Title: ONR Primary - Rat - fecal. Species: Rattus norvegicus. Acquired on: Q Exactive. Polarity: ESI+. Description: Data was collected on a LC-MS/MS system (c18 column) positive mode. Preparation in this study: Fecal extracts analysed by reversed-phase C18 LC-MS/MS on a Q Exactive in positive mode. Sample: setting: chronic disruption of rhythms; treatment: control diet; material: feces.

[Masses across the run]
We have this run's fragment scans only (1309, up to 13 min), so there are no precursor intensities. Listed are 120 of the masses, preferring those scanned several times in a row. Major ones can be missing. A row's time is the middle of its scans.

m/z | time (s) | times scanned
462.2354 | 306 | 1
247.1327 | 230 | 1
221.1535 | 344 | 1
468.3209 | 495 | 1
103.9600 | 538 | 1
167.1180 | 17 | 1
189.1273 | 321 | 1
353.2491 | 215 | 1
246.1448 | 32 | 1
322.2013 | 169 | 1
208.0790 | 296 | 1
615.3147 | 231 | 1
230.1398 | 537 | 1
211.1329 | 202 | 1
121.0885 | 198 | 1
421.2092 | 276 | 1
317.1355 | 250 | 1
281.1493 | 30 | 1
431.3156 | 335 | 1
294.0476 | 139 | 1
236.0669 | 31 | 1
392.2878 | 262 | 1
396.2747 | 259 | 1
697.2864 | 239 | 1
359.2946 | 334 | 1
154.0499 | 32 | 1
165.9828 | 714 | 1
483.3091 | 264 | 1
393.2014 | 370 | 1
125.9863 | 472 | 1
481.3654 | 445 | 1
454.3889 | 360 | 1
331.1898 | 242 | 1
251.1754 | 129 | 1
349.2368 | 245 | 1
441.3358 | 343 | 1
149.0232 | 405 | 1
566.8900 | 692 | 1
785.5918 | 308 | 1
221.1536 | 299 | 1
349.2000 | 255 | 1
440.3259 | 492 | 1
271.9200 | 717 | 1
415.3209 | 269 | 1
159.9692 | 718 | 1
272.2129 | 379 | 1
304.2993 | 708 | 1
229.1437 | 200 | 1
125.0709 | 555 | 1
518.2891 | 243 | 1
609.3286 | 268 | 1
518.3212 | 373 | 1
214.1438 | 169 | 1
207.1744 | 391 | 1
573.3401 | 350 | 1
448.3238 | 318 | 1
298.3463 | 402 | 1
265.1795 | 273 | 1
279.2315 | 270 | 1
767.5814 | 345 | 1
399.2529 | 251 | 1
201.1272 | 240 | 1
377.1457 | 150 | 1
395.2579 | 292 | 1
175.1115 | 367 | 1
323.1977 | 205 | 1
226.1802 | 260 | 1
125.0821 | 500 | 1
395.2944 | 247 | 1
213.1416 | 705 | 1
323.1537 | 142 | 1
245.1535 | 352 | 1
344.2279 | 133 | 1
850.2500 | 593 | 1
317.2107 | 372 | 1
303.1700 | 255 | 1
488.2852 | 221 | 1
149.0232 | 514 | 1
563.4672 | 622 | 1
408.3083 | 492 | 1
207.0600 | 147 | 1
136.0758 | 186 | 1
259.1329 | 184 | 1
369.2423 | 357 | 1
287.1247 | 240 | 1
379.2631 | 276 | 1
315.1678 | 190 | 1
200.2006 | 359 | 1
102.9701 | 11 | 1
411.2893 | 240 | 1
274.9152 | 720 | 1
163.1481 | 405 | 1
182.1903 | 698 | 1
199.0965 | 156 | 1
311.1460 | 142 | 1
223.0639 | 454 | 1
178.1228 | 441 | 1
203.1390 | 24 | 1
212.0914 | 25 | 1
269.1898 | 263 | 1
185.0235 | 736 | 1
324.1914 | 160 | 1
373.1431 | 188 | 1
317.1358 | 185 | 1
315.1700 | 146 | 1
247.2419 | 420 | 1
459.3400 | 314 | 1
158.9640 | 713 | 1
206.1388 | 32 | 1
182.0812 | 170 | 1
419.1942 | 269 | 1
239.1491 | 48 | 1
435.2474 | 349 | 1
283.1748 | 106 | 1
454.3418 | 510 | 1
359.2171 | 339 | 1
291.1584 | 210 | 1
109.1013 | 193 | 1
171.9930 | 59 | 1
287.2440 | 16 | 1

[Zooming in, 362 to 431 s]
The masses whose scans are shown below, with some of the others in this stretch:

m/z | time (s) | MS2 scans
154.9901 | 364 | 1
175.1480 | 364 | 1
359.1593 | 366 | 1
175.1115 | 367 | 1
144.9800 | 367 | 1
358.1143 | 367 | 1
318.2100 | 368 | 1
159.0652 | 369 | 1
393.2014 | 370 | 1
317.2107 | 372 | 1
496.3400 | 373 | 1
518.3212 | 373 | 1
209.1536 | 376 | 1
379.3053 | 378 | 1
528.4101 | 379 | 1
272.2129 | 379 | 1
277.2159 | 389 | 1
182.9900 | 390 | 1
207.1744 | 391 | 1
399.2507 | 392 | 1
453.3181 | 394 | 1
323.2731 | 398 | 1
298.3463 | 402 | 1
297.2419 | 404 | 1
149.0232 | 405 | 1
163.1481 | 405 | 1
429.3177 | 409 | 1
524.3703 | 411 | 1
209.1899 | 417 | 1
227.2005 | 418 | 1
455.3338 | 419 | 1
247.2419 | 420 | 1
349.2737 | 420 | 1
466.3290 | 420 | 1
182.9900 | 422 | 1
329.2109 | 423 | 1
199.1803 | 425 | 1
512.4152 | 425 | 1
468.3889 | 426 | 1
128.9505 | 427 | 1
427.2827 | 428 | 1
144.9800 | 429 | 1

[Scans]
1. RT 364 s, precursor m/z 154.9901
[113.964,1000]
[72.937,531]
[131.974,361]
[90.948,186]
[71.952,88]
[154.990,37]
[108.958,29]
Reads as inorganic or metal-containing ion. Confidence 0.80.

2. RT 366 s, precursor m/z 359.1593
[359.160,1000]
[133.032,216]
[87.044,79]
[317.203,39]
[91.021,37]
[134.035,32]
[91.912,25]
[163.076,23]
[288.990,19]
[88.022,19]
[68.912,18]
Best ion formula, uncertain: C18H20N6NaO+. Another ion of the same compound would help confirm this.

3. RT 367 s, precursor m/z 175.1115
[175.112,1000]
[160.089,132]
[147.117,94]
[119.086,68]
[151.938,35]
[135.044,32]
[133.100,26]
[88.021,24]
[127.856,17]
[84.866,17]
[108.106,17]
Composition C12H15O+; not identified further. This scan alone may not settle the call. Confidence 0.96.
Peak assignments:
  m/z 175.112 precursor
  m/z 160.089 C11H12O+•
  m/z 147.117 C11H15+ (loss of CO)
  m/z 119.086 C9H11+ (loss of C3H4O)

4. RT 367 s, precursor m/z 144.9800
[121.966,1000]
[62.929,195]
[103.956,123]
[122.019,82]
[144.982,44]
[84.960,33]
Reads as inorganic or metal-containing ion. Confidence 0.80.

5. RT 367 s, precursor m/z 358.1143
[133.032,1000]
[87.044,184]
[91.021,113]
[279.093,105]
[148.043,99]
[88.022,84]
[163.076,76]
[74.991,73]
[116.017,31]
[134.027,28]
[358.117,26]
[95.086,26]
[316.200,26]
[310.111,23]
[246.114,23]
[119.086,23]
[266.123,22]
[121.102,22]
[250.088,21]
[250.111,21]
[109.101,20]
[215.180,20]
Best ion formula, uncertain: C16H24NO4S2+. Confidence 0.54.
Peak assignments:
  m/z 358.117 precursor
  m/z 279.093 C14H17NO3S+•
  m/z 163.076 C10H11O2+ (loss of C6H13NO2S2)
  m/z 148.043 C5H10NO2S+
  m/z 133.032 C5H9O2S+
  m/z 91.021 C3H7OS+
  m/z 88.022 C3H6NS+
  m/z 87.044 C4H7O2+
  m/z 74.991 C2H3OS+

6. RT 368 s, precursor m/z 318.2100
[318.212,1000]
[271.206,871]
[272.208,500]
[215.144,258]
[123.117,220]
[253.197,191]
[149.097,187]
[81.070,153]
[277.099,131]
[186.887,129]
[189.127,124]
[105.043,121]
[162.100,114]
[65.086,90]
Small ions: 123.117 C9H15+, 81.070 C6H9+. No confident formula. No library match.

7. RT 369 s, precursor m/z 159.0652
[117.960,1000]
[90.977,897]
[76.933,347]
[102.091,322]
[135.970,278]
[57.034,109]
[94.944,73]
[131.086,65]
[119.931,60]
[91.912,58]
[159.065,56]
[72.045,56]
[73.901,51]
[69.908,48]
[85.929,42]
Best ion formula, uncertain: C7H11O4+. Some main peaks are unassigned, so the spectrum may be mixed.

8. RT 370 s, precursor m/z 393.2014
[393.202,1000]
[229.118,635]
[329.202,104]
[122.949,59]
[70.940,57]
Best ion formula, uncertain: C20H29N2O6+. This scan alone may not settle the call. Confidence 0.86.
Peak assignments:
  m/z 393.202 precursor
  m/z 229.118 C10H17N2O4+ (loss of C10H12O2)

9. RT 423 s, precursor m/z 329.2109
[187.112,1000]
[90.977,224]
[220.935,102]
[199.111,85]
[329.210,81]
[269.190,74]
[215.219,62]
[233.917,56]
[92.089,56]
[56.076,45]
C21H29O3+; most likely C21H28O3 as [M+H]+. No structure assigned. Confidence 0.89. Class: Prenol lipids. This scan alone may not settle the call.
Ranked candidates for C21H28O3 [M+H]+:
  methyl 7-oxodehydroabietate, COC(=O)C1(C)CCCC2(C)c3ccc(C(C)C)cc3C(=O)CC12 (44%)
  COC(=O)C1(C)CCCC2(C)c3cc(O)c(C(C)C)cc3C=CC12 (9%)
  C=C(C)c1cc(O)cc2c1CCC1C(C)(C(=O)OC)CCCC21C (8%)
  none of these (39%)
Peak assignments:
  m/z 329.210 precursor
  m/z 269.190 C19H25O+ (loss of C2H4O2)
  m/z 199.111 C14H15O+ (loss of C7H14O2)
  m/z 187.112 C13H15O+ (loss of C8H14O2)

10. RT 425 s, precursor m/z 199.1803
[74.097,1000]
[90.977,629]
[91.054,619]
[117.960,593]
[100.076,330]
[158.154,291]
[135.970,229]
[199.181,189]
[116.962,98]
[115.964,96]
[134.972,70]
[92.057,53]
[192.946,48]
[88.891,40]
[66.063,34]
Best ion formula, uncertain: C11H23N2O+. Confidence 0.61. Class: Organic carbonic acids and derivatives.
Ranked candidates for C11H22N2O [M+H]+:
  3-cyclohexyl-1,1-diethylurea, CCN(CC)C(=O)NC1CCCCC1 (49%)
  none of these (51%)
Peak assignments:
  m/z 199.181 precursor
  m/z 158.154 C9H20NO+ (loss of C2H3N)
  m/z 100.076 C5H10NO+ (loss of C6H13N)
  m/z 91.054 C7H7+
  m/z 74.097 C4H12N+ (loss of C7H11NO)

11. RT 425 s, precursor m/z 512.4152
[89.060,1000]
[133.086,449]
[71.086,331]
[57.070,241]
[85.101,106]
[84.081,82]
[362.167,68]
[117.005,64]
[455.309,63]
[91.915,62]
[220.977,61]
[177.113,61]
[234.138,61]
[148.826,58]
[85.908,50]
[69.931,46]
Tentatively Dodecylheptaglycol, CCCCCCCCCCCCOCCOCCOCCOCCOCCOCCOCCO or a related isomer (C26H54O8, [M+NH4]+). Confidence 0.50. Class: Organooxygen compounds.
Peak assignments:
  m/z 177.113 C8H17O4+
  m/z 133.086 C6H13O3+
  m/z 89.060 C4H9O2+
  m/z 85.101 C6H13+
  m/z 71.086 C5H11+
  m/z 57.070 C4H9+

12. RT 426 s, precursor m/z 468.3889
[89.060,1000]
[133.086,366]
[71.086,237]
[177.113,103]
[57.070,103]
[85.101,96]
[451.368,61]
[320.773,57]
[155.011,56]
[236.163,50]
Tentatively Hexaethylene glycol monododecyl ether, CCCCCCCCCCCCOCCOCCOCCOCCOCCOCCO or a related isomer (C24H50O7, [M+NH4]+). Confidence 0.55. Class: Organooxygen compounds.
Peak assignments:
  m/z 85.101 C6H13+
  m/z 71.086 C5H11+
  m/z 57.070 C4H9+

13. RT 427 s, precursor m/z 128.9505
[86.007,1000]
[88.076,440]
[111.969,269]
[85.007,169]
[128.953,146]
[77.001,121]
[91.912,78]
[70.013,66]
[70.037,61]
Best ion formula, uncertain: C2H3Cl2O2+. Some main peaks are unassigned, so the spectrum may be mixed.

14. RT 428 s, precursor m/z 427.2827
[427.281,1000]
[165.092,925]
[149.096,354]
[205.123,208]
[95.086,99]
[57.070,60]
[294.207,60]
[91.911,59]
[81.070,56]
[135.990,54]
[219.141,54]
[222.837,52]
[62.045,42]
Small ions: 149.096 C10H13O+, 95.086 C7H11+, 81.070 C6H9+, 57.070 C4H9+. Tentative formulas, best first: C27H39O4+, score 0.31. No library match.

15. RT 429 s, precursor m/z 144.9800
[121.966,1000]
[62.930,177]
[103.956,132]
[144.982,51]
Reads as inorganic or metal-containing ion. This scan alone may not settle the call. Confidence 0.78.

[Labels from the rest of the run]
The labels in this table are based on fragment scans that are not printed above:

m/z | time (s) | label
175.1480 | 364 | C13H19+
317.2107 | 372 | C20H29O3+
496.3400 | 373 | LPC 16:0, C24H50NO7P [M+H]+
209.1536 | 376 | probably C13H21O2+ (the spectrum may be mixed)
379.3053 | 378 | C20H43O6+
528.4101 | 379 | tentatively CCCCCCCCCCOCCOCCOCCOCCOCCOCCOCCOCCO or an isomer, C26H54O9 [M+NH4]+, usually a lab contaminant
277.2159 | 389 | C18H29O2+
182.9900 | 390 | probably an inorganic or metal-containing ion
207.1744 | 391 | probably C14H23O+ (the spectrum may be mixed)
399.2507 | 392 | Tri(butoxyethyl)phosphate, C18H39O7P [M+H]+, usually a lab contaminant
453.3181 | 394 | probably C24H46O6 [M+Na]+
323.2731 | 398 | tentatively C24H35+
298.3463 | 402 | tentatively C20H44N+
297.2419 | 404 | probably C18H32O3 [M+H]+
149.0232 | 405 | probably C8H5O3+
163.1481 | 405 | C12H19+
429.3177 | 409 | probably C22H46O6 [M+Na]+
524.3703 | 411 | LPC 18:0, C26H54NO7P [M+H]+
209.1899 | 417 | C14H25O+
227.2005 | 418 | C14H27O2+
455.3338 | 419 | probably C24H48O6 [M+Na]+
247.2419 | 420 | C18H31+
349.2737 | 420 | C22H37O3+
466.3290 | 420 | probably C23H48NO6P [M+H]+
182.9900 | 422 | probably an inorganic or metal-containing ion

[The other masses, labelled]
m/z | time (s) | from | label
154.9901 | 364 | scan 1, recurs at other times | probably an inorganic or metal-containing ion (perhaps background, or a peak's tail)
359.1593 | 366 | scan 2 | tentatively C18H20N6NaO+
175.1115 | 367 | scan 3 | probably C12H15O+
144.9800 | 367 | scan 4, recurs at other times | probably an inorganic or metal-containing ion (perhaps background, or a peak's tail)
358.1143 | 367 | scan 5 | tentatively C16H24NO4S2+
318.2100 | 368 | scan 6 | unknown
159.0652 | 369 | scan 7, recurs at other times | tentatively C7H11O4+ (the spectrum may be mixed) (perhaps background, or a peak's tail)
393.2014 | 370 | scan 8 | tentatively C20H29N2O6+
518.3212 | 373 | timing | probably [M+Na]+ of the molecule that gives 496.3400 (LPC 16:0)
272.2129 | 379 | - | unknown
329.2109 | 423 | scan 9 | probably C21H28O3 [M+H]+
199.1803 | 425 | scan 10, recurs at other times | tentatively C11H23N2O+ (perhaps background, or a peak's tail)
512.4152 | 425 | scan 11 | tentatively Dodecylheptaglycol or an isomer, C26H54O8 [M+NH4]+, usually a lab contaminant
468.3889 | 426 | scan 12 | tentatively Hexaethylene glycol monododecyl ether or an isomer, C24H50O7 [M+NH4]+, usually a lab contaminant
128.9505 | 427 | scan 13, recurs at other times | tentatively C2H3Cl2O2+ (the spectrum may be mixed) (perhaps background, or a peak's tail)
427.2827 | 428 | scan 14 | unknown
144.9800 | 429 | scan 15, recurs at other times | probably an inorganic or metal-containing ion (perhaps background, or a peak's tail)

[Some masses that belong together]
- At 373 s, 2 masses probably come from one molecule, LPC 16:0 (C24H50NO7P): 496.3400 [M+H]+ and 518.3212 [M+Na]+.